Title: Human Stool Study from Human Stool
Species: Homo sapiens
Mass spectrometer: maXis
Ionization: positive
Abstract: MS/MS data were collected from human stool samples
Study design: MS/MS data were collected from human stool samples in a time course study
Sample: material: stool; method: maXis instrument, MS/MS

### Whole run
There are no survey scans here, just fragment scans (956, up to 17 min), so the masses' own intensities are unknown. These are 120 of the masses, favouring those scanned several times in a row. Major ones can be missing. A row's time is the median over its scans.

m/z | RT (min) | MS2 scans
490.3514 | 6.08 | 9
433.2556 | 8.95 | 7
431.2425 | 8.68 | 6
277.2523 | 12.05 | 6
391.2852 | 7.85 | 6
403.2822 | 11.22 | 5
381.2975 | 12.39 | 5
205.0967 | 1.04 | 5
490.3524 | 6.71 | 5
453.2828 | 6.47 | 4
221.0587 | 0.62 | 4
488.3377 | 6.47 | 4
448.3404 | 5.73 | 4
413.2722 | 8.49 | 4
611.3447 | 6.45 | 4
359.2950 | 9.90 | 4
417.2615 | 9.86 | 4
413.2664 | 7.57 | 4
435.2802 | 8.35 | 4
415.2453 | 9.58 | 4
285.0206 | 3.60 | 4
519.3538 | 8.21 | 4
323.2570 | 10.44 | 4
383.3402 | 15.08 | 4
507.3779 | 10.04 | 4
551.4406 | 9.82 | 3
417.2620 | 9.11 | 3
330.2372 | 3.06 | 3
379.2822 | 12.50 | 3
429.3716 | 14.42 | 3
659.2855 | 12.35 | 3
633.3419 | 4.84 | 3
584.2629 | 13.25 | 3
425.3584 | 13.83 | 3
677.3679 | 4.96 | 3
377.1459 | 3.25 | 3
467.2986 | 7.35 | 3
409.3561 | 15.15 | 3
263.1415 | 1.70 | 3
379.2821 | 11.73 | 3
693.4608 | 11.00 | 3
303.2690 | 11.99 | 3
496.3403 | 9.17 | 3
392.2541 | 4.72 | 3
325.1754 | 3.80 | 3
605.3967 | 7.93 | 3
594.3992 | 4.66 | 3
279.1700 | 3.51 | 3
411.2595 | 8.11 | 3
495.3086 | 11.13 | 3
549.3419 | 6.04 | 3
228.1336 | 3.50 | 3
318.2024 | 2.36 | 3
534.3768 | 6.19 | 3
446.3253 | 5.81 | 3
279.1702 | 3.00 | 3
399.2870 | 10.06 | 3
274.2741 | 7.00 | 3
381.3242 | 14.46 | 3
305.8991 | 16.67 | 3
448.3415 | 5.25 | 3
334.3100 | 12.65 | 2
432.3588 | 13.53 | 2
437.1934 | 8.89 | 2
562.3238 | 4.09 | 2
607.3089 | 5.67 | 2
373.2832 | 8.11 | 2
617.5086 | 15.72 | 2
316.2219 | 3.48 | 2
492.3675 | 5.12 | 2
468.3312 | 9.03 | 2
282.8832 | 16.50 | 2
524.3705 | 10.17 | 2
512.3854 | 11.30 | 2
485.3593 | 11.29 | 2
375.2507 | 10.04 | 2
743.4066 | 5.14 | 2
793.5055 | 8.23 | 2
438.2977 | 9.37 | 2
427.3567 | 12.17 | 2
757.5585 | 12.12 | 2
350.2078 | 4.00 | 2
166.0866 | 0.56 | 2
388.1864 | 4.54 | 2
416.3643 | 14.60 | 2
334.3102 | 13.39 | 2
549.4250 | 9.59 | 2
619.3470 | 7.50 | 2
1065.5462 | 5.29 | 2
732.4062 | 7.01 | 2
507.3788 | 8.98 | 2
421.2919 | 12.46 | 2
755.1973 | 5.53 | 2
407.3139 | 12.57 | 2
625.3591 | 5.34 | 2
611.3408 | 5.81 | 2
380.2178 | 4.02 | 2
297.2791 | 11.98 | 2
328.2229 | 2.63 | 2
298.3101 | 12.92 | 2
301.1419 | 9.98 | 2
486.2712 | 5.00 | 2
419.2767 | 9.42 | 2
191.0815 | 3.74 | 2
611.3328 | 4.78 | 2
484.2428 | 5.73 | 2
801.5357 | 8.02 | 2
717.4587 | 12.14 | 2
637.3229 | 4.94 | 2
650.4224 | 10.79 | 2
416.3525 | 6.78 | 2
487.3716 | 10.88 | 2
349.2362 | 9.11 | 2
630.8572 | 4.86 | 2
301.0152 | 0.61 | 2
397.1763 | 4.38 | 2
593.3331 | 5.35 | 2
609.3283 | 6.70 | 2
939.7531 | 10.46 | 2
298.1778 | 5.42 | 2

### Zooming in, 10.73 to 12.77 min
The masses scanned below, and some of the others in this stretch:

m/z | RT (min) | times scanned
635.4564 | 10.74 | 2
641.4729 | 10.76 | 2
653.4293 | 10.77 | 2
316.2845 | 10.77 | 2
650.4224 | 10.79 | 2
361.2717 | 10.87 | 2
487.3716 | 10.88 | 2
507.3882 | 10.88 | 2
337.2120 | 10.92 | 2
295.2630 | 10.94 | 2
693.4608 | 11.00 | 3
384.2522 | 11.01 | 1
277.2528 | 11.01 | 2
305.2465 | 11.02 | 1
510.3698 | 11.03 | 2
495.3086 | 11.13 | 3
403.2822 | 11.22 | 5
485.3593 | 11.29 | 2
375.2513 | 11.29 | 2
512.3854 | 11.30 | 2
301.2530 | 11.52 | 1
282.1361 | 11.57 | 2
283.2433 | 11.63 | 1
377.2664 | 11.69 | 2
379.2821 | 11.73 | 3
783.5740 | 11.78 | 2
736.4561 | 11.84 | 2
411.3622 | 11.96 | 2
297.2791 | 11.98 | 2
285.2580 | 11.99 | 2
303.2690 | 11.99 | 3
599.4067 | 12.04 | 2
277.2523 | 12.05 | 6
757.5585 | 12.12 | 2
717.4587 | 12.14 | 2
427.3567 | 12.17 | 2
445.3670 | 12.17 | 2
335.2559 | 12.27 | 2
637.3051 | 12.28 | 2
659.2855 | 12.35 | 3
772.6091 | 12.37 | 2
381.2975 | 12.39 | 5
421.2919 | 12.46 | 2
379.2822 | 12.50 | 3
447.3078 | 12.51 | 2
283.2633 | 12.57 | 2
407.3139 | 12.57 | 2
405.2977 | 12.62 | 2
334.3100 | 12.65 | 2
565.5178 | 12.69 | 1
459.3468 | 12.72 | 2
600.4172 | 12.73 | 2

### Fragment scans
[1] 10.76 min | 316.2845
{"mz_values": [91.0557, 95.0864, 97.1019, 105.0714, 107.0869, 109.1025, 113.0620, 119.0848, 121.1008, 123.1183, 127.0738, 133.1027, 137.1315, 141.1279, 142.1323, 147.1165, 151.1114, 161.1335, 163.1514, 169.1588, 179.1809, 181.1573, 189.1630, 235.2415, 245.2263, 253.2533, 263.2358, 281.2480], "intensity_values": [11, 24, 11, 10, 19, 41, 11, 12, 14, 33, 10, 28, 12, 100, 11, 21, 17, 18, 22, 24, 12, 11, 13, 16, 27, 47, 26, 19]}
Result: Ion C18H38NO3+, likely [M+NH4]+ of C18H34O3; structure open. Likely class: Fatty Acyls.
Peak assignments:
  m/z 281.2480 C18H33O2+ (loss of H2O + NH3)
  m/z 263.2358 C18H31O+ (loss of 2 H2O + NH3)
  m/z 253.2533 C17H33O+ (loss of CH5NO2)
  m/z 245.2263 C18H29+
  m/z 235.2415 C17H31+
  m/z 169.1588 C11H21O+ (loss of C7H17NO2)
  m/z 161.1335 C12H17+
  m/z 151.1114 C10H15O+
  m/z 147.1165 C11H15+
  m/z 141.1279 C9H17O+ (loss of C9H21NO2)
  m/z 137.1315 C10H17+
  m/z 133.1027 C10H13+
  m/z 127.0738 C7H11O2+
  m/z 123.1183 C9H15+
  m/z 121.1008 C9H13+
  m/z 119.0848 C9H11+
  m/z 109.1025 C8H13+
  m/z 107.0869 C8H11+
  m/z 105.0714 C8H9+
  m/z 97.1019 C7H13+
  m/z 95.0864 C7H11+
  m/z 91.0557 C7H7+
Structure candidates for C18H34O3 [M+NH4]+, most likely first:
  10-Oxooctadecanoic acid, CCCCCCCCC(=O)CCCCCCCCC(=O)O (48%)
  9-Oxooctadecanoic acid, CCCCCCCCCC(=O)CCCCCCCC(=O)O (3%)
  something else (49%)

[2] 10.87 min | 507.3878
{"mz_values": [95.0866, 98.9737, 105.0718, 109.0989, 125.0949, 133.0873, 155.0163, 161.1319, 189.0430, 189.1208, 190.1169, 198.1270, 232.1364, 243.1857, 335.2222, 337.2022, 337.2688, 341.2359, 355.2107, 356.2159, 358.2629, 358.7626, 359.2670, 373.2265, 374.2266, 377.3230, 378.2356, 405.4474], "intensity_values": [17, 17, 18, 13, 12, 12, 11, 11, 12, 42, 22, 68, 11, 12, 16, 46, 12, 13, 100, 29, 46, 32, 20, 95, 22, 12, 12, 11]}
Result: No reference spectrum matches. Formula: undetermined. Small ions: 95.0866 C7H11+.

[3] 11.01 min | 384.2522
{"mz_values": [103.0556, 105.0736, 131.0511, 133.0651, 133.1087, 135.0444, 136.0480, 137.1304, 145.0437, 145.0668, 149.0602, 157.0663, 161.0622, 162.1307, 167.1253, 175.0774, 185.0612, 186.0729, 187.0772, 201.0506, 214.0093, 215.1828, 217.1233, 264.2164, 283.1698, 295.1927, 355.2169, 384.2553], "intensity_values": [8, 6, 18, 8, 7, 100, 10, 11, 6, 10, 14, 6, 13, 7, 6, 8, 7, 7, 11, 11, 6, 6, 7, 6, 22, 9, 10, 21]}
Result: The ion is C24H34NO3+. Likely class: Benzodioxoles.
Peak assignments:
  m/z 384.2553 C24H34NO3+ precursor
  m/z 283.1698 C19H23O2+ (loss of C5H11NO)
  m/z 217.1233 C14H17O2+ (loss of C10H17NO)
  m/z 187.0772 C12H11O2+ (loss of C12H23NO)
  m/z 185.0612 C12H9O2+ (loss of C12H25NO)
  m/z 175.0774 C11H11O2+
  m/z 157.0663 C11H9O+
  m/z 149.0602 C9H9O2+
  m/z 145.0668 C10H9O+
  m/z 135.0444 C8H7O2+
  m/z 133.0651 C9H9O+
  m/z 131.0511 C9H7O+
  m/z 103.0556 C8H7+

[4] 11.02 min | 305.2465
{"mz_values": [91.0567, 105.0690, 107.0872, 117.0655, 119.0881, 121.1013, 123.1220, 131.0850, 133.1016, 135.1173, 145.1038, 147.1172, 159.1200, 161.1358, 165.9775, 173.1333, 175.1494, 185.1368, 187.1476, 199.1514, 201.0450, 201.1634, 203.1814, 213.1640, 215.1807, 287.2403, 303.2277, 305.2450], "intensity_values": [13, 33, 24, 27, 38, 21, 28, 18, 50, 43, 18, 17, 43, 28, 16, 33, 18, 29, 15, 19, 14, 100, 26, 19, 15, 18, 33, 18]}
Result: The ion is C20H33O2+.
Peak assignments:
  m/z 305.2450 C20H33O2+ precursor
  m/z 287.2403 C20H31O+ (loss of H2O)
  m/z 215.1807 C16H23+ (loss of C4H10O2)
  m/z 203.1814 C15H23+ (loss of C5H10O2)
  m/z 201.1634 C15H21+ (loss of C5H12O2)
  m/z 187.1476 C14H19+ (loss of C6H14O2)
  m/z 175.1494 C13H19+ (loss of C7H14O2)
  m/z 173.1333 C13H17+ (loss of C7H16O2)
  m/z 147.1172 C11H15+ (loss of C9H18O2)
  m/z 135.1173 C10H15+ (loss of C10H18O2)
  m/z 133.1016 C10H13+ (loss of C10H20O2)
  m/z 131.0850 C10H11+ (loss of C10H22O2)
  m/z 121.1013 C9H13+ (loss of C11H20O2)
  m/z 107.0872 C8H11+ (loss of C12H22O2)
  m/z 105.0690 C8H9+

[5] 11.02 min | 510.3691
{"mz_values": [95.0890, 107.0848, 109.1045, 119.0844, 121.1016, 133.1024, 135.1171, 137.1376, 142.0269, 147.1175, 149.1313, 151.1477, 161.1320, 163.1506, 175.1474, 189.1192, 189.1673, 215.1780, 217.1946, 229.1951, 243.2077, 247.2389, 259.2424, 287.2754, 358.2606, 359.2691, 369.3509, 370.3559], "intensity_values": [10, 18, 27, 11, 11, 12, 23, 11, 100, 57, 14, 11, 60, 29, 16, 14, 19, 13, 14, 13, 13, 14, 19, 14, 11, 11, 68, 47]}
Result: C29H52NO4P, [M+H]+: CC(C)CCCC(C)C1CCC2C3CC=C4CC(OP(=O)(O)OCCN)CCC4(C)C3CCC12C or an isomer (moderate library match).
Peak assignments:
  m/z 369.3509 C27H45+ (loss of C2H8NO4P)
  m/z 287.2754 C21H35+
  m/z 259.2424 C19H31+
  m/z 229.1951 C17H25+
  m/z 217.1946 C16H25+
  m/z 215.1780 C16H23+
  m/z 175.1474 C13H19+
  m/z 161.1320 C12H17+
  m/z 151.1477 C11H19+
  m/z 149.1313 C11H17+
  m/z 147.1175 C11H15+
  m/z 142.0269 C2H9NO4P+
  m/z 135.1171 C10H15+
  m/z 133.1024 C10H13+
  m/z 121.1016 C9H13+
  m/z 119.0844 C9H11+
  m/z 107.0848 C8H11+

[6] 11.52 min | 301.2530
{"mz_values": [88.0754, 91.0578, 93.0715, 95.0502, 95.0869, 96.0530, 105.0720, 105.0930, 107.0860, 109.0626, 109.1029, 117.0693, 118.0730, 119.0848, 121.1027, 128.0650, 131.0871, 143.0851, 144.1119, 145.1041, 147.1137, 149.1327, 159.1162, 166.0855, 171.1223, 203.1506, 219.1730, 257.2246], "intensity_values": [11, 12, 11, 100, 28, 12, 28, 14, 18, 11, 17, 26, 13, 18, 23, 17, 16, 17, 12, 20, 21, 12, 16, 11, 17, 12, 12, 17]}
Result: Ion formula probably C21H33O+.
Peak assignments:
  m/z 257.2246 C19H29+ (loss of C2H4O)
  m/z 219.1730 C15H23O+ (loss of C6H10)
  m/z 159.1162 C12H15+ (loss of C9H18O)
  m/z 149.1327 C11H17+ (loss of C10H16O)
  m/z 143.0851 C11H11+ (loss of C10H22O)
  m/z 131.0871 C10H11+ (loss of C11H22O)
  m/z 121.1027 C9H13+ (loss of C12H20O)
  m/z 119.0848 C9H11+ (loss of C12H22O)
  m/z 117.0693 C9H9+ (loss of C12H24O)
  m/z 109.1029 C8H13+ (loss of C13H20O)
  m/z 107.0860 C8H11+ (loss of C13H22O)
  m/z 105.0720 C8H9+ (loss of C13H24O)
  m/z 95.0869 C7H11+
  m/z 95.0502 C6H7O+
  m/z 93.0715 C7H9+

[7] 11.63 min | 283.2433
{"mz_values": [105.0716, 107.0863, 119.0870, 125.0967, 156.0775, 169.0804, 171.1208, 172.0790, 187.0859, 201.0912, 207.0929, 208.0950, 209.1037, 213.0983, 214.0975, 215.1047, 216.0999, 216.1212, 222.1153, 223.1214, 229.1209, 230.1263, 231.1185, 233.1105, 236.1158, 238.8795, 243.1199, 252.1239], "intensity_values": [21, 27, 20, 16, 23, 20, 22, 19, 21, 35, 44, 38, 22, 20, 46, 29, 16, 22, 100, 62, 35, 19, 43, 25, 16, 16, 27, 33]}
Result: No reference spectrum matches. Formula: undetermined. Small ions: 107.0863 C8H11+.

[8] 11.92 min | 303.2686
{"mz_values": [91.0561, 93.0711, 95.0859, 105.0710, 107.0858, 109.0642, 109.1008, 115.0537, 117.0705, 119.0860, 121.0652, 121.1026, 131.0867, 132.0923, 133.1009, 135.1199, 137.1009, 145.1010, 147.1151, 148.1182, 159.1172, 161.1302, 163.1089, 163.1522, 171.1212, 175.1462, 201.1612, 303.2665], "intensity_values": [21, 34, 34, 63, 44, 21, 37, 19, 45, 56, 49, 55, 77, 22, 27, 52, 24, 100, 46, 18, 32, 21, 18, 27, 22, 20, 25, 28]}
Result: The ion is C21H35O+.
Peak assignments:
  m/z 303.2665 C21H35O+ precursor
  m/z 159.1172 C12H15+ (loss of C9H20O)
  m/z 145.1010 C11H13+ (loss of C10H22O)
  m/z 133.1009 C10H13+ (loss of C11H22O)
  m/z 131.0867 C10H11+ (loss of C11H24O)
  m/z 121.1026 C9H13+ (loss of C12H22O)
  m/z 121.0652 C8H9O+ (loss of C13H26)
  m/z 119.0860 C9H11+ (loss of C12H24O)
  m/z 117.0705 C9H9+ (loss of C12H26O)
  m/z 115.0537 C9H7+
  m/z 109.1008 C8H13+ (loss of C13H22O)
  m/z 109.0642 C7H9O+ (loss of C14H26)
  m/z 107.0858 C8H11+ (loss of C13H24O)
  m/z 105.0710 C8H9+ (loss of C13H26O)
  m/z 95.0859 C7H11+
  m/z 93.0711 C7H9+
  m/z 91.0561 C7H7+

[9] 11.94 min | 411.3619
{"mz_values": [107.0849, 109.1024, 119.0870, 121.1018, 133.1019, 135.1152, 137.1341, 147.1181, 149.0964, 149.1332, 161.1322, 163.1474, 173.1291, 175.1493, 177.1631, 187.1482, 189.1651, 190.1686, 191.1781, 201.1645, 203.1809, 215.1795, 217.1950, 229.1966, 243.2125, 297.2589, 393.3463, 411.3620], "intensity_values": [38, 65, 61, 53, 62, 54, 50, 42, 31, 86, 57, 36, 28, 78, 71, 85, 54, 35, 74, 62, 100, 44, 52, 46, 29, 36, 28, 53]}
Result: Ion C29H47O+, likely [M+H]+ of C29H46O; structure open.
Peak assignments:
  m/z 411.3620 C29H47O+ precursor
  m/z 297.2589 C22H33+ (loss of C7H14O)
  m/z 243.2125 C18H27+ (loss of C11H20O)
  m/z 229.1966 C17H25+ (loss of C12H22O)
  m/z 217.1950 C16H25+ (loss of C13H22O)
  m/z 215.1795 C16H23+ (loss of C13H24O)
  m/z 203.1809 C15H23+
  m/z 201.1645 C15H21+
  m/z 191.1781 C14H23+
  m/z 189.1651 C14H21+
  m/z 187.1482 C14H19+
  m/z 177.1631 C13H21+
  m/z 175.1493 C13H19+
  m/z 163.1474 C12H19+
  m/z 161.1322 C12H17+
  m/z 149.1332 C11H17+
  m/z 149.0964 C10H13O+
  m/z 147.1181 C11H15+
  m/z 137.1341 C10H17+
  m/z 133.1019 C10H13+
  m/z 121.1018 C9H13+
  m/z 119.0870 C9H11+
  m/z 109.1024 C8H13+
  m/z 107.0849 C8H11+
Structure candidates for C29H46O [M+H]+, most likely first:
  CC1(C)CCC2CCC3(C)C(=CCC4C5(C)CCC(=O)C(C)(C)C5CCC43C)C2C1 (29%)
  CC1CCC2(C)CCC3(C)C(=CCC4C5(C)CCC(=O)C(C)C5CCC43C)C2C1C (3%)
  something else (68%)

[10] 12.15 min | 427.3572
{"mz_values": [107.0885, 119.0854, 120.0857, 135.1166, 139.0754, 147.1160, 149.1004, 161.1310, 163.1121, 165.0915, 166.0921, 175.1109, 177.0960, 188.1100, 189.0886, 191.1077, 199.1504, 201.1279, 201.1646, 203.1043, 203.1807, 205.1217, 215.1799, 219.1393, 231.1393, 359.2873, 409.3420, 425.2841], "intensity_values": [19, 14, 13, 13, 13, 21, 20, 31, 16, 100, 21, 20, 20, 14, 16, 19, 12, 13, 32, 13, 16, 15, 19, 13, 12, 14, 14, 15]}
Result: Ion formula probably C29H47O2+.
Peak assignments:
  m/z 231.1393 C15H19O2+ (loss of C14H28)
  m/z 219.1393 C14H19O2+
  m/z 215.1799 C16H23+
  m/z 205.1217 C13H17O2+
  m/z 203.1807 C15H23+
  m/z 201.1646 C15H21+
  m/z 201.1279 C14H17O+
  m/z 199.1504 C15H19+
  m/z 191.1077 C12H15O2+
  m/z 175.1109 C12H15O+
  m/z 165.0915 C10H13O2+
  m/z 163.1121 C11H15O+
  m/z 161.1310 C12H17+
  m/z 147.1160 C11H15+
  m/z 139.0754 C8H11O2+
  m/z 135.1166 C10H15+
  m/z 119.0854 C9H11+

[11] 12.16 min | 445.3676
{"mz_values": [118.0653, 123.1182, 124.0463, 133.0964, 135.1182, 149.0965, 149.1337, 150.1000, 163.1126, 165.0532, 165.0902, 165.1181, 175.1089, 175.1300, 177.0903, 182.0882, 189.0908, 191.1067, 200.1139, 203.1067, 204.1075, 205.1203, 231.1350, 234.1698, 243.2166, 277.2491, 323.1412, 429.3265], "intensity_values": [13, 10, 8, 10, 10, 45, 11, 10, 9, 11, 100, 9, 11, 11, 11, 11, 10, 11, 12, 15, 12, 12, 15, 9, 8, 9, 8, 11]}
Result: Ion formula probably C29H49O3+.
Peak assignments:
  m/z 205.1203 C13H17O2+
  m/z 203.1067 C13H15O2+
  m/z 191.1067 C12H15O2+
  m/z 189.0908 C12H13O2+
  m/z 177.0903 C11H13O2+
  m/z 165.0902 C10H13O2+
  m/z 165.0532 C9H9O3+
  m/z 163.1126 C11H15O+
  m/z 149.1337 C11H17+
  m/z 149.0965 C10H13O+
  m/z 135.1182 C10H15+
  m/z 123.1182 C9H15+

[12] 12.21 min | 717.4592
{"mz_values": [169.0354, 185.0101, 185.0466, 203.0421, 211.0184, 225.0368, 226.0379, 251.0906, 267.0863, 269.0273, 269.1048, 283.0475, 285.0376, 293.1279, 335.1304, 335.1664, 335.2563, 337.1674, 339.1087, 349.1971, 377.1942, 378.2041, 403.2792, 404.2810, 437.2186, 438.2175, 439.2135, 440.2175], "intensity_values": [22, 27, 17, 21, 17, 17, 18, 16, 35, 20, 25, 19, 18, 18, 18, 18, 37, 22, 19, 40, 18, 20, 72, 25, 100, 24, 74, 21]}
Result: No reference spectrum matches. Ranked ion formulas (unconfirmed): C40H66N2O7P+, score 0.09.

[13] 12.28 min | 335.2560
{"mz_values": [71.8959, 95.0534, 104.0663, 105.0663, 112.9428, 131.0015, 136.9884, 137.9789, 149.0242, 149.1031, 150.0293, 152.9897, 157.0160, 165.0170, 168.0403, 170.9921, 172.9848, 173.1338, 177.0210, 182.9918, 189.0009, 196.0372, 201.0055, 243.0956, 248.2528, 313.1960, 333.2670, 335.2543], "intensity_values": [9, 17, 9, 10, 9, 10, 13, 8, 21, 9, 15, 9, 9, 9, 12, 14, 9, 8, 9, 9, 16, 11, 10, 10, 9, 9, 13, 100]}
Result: The ion is C19H36NaO3+. This ion alone may not settle the call.

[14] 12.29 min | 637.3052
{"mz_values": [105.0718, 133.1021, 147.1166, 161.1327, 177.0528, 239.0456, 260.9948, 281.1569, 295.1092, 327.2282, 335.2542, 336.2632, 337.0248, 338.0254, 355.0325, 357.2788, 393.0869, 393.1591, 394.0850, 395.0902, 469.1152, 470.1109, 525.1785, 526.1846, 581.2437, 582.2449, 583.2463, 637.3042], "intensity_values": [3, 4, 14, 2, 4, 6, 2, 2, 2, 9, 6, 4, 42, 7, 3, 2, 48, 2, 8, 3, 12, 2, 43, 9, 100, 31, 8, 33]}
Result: Ion formula probably C33H51O8P2+.
Peak assignments:
  m/z 637.3042 C33H51O8P2+ precursor
  m/z 581.2437 C29H43O8P2+ (loss of C4H8)
  m/z 525.1785 C25H35O8P2+ (loss of C8H16)
  m/z 469.1152 C21H27O8P2+ (loss of C12H24)
  m/z 393.0869 C15H23O8P2+
  m/z 147.1166 C11H15+
Structure candidates for C33H50O8P2 [M+H]+, most likely first:
  CC(C)(C)c1ccc(OP2(=O)OCC3(CO2)COP(=O)(Oc2ccc(C(C)(C)C)cc2C(C)(C)C)OC3)c(C(C)(C)C)c1 (47%)
  something else (53%)

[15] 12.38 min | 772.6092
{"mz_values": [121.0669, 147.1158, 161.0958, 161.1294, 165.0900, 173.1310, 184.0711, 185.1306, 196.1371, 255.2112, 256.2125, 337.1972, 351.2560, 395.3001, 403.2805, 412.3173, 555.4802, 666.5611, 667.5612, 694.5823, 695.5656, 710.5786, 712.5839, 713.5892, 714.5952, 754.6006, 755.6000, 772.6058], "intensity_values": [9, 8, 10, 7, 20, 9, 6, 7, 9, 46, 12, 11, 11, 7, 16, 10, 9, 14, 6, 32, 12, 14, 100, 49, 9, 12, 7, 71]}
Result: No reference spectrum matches. Formula: undetermined. Losses from the precursor: H2O to 754.6006, C2H4O2 to 712.5839.

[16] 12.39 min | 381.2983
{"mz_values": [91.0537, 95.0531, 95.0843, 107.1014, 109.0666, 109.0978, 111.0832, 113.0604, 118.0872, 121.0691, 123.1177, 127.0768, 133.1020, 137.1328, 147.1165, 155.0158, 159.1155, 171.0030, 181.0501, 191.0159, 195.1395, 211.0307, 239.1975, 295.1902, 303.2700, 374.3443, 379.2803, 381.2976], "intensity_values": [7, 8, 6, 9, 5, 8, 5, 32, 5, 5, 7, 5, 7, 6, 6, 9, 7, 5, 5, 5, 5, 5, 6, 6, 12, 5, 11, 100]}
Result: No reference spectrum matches. Formula: undetermined. Small ions: 123.1177 C9H15+, 118.0872 C5H12NO2+, 109.0666 C7H9O+.

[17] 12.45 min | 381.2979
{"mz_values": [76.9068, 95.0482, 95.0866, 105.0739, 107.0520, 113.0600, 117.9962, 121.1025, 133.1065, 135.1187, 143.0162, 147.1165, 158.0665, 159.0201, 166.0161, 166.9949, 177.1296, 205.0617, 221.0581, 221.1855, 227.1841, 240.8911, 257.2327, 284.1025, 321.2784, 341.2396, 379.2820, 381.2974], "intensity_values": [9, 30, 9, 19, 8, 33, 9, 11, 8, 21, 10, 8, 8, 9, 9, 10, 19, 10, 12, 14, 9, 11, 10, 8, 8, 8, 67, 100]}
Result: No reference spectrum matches. Formula: undetermined. Losses from the precursor: C2H4O2 to 321.2784. Small ions: 135.1187 C10H15+, 121.1025 C9H13+, 95.0866 C7H11+.

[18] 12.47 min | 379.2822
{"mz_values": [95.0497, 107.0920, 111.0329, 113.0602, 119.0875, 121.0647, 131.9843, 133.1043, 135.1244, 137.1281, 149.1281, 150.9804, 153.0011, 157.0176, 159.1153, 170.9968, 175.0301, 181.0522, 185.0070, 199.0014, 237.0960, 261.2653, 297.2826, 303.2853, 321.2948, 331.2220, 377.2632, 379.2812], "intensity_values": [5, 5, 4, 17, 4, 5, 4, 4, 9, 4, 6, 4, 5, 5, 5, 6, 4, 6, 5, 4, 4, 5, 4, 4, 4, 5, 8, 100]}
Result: Ion formula probably C23H39O4+. This scan alone may not settle the call.

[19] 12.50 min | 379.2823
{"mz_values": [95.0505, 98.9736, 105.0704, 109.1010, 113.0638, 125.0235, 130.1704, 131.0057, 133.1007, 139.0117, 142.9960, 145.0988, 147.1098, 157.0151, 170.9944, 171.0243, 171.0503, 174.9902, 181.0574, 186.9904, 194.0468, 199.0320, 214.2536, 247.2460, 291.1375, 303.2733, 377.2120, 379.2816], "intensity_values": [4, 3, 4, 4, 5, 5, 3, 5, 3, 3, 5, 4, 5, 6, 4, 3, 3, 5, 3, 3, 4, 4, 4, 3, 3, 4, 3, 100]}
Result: Ion formula probably C23H39O4+. This scan alone may not settle the call.

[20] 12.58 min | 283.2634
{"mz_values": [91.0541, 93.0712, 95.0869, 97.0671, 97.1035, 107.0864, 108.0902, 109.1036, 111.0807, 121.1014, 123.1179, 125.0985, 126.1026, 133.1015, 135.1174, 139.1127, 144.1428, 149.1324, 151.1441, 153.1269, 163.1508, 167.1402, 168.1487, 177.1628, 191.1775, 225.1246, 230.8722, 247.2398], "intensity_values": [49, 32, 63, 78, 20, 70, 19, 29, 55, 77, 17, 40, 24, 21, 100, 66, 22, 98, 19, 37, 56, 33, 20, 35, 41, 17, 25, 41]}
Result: The ion is C18H35O2+. This scan alone may not settle the call.
Peak assignments:
  m/z 247.2398 C18H31+ (loss of 2 H2O)
  m/z 153.1269 C10H17O+ (loss of C8H18O)
  m/z 149.1324 C11H17+
  m/z 139.1127 C9H15O+ (loss of C9H20O)
  m/z 135.1174 C10H15+
  m/z 133.1015 C10H13+
  m/z 123.1179 C9H15+ (loss of C9H20O2)
  m/z 121.1014 C9H13+
  m/z 111.0807 C7H11O+ (loss of C11H24O)
  m/z 107.0864 C8H11+
  m/z 95.0869 C7H11+ (loss of C11H24O2)
  m/z 93.0712 C7H9+
  m/z 91.0541 C7H7+

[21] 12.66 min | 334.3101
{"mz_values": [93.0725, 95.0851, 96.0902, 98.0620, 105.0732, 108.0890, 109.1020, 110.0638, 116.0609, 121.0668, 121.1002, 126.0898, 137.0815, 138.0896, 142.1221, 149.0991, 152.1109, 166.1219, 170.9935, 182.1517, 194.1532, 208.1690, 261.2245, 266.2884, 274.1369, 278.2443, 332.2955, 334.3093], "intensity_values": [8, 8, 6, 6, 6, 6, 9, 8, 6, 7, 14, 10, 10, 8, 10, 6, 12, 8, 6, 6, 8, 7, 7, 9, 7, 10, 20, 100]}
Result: Ion formula probably C22H40NO+. This scan alone may not settle the call.

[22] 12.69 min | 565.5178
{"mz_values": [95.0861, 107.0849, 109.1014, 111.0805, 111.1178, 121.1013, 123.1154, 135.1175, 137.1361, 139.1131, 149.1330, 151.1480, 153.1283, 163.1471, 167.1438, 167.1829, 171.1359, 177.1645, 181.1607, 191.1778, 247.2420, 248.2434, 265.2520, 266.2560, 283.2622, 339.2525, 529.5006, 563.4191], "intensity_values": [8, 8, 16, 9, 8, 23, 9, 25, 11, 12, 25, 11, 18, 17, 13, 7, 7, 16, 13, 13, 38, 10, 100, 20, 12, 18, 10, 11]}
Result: The ion is C36H69O4+. Likely class: Fatty Acyls.
Peak assignments:
  m/z 529.5006 C36H65O2+ (loss of 2 H2O)
  m/z 339.2525 C20H35O4+
  m/z 283.2622 C18H35O2+
  m/z 265.2520 C18H33O+
  m/z 247.2420 C18H31+
  m/z 191.1778 C14H23+
  m/z 181.1607 C12H21O+
  m/z 177.1645 C13H21+
  m/z 167.1438 C11H19O+
  m/z 163.1471 C12H19+
  m/z 153.1283 C10H17O+
  m/z 151.1480 C11H19+
  m/z 149.1330 C11H17+
  m/z 139.1131 C9H15O+
  m/z 135.1175 C10H15+
  m/z 123.1154 C9H15+
  m/z 121.1013 C9H13+
  m/z 111.1178 C8H15+
  m/z 111.0805 C7H11O+
  m/z 109.1014 C8H13+
  m/z 107.0849 C8H11+
  m/z 95.0861 C7H11+

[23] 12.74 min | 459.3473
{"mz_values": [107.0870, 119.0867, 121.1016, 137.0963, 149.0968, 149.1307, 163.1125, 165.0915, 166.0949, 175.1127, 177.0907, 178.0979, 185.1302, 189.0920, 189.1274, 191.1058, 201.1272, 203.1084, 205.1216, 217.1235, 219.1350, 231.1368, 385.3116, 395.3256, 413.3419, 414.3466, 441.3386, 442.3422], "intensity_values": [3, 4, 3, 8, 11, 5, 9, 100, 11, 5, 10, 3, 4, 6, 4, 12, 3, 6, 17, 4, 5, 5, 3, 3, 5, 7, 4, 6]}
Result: Ion C29H47O4+, likely [M+H]+ of C29H46O4; structure open. Likely class: Prenol lipids.
Peak assignments:
  m/z 413.3419 C28H45O2+ (loss of CH2O2)
  m/z 231.1368 C15H19O2+
  m/z 205.1216 C13H17O2+
  m/z 203.1084 C13H15O2+
  m/z 191.1058 C12H15O2+
  m/z 189.0920 C12H13O2+
  m/z 177.0907 C11H13O2+
  m/z 175.1127 C12H15O+
  m/z 165.0915 C10H13O2+
  m/z 163.1125 C11H15O+
  m/z 149.0968 C10H13O+
  m/z 137.0963 C9H13O+
Structure candidates for C29H46O4 [M+H]+, most likely first:
  CC(=CCCC(C)CCCC(C)CCCC1(C)CCc2c(C)c(O)c(C)c(C)c2O1)C(=O)O (in silico) (14%)
  Cc1c(C)c2c(c(C=O)c1O)CCC(C)(C(=O)CCC(C)CCCC(C)CCCC(C)C)O2 (10%)
  something else (76%)

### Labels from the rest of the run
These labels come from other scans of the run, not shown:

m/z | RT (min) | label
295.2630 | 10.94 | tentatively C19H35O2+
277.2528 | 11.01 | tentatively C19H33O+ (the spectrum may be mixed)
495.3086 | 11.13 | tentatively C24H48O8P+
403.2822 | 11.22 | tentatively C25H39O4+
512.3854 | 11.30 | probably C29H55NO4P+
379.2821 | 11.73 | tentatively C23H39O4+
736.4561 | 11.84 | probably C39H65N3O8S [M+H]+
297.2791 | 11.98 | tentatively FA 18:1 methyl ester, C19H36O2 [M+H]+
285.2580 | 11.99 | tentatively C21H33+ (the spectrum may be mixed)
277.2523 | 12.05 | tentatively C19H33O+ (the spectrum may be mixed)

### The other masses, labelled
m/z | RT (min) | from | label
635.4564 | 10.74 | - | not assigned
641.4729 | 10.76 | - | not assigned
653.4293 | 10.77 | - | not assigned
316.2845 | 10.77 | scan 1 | probably C18H34O3 [M+NH4]+
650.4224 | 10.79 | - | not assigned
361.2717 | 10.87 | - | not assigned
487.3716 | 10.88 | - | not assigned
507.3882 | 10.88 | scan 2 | not assigned
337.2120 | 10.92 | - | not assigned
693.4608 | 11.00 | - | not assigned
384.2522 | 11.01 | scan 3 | C24H34NO3+
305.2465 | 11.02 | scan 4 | C20H33O2+
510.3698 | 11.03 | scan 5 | tentatively CC(C)CCCC(C)C1CCC2C3CC=C4CC(OP(=O)(O)OCCN)CCC4(C)C3CCC12C or an isomer, C29H52NO4P [M+H]+
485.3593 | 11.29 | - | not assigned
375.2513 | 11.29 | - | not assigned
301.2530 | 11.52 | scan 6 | tentatively C21H33O+
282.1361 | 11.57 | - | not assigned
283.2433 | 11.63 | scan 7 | not assigned
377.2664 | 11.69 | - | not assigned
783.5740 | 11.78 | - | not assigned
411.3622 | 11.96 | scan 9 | probably C29H46O [M+H]+
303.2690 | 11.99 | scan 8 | C21H35O+
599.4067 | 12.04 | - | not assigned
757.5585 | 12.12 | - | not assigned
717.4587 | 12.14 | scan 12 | not assigned
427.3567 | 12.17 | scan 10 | tentatively C29H47O2+
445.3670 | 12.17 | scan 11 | tentatively C29H49O3+
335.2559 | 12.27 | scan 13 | probably C19H36NaO3+
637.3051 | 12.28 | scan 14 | tentatively C33H51O8P2+
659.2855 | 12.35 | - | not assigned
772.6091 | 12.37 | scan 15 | not assigned
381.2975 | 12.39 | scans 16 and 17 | not assigned
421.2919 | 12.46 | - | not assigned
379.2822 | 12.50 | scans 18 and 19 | tentatively C23H39O4+
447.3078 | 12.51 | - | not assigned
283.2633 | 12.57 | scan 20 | probably C18H35O2+
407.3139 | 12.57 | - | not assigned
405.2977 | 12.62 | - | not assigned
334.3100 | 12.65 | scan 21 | tentatively C22H40NO+
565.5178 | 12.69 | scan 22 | C36H69O4+
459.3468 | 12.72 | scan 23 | probably C29H46O4 [M+H]+
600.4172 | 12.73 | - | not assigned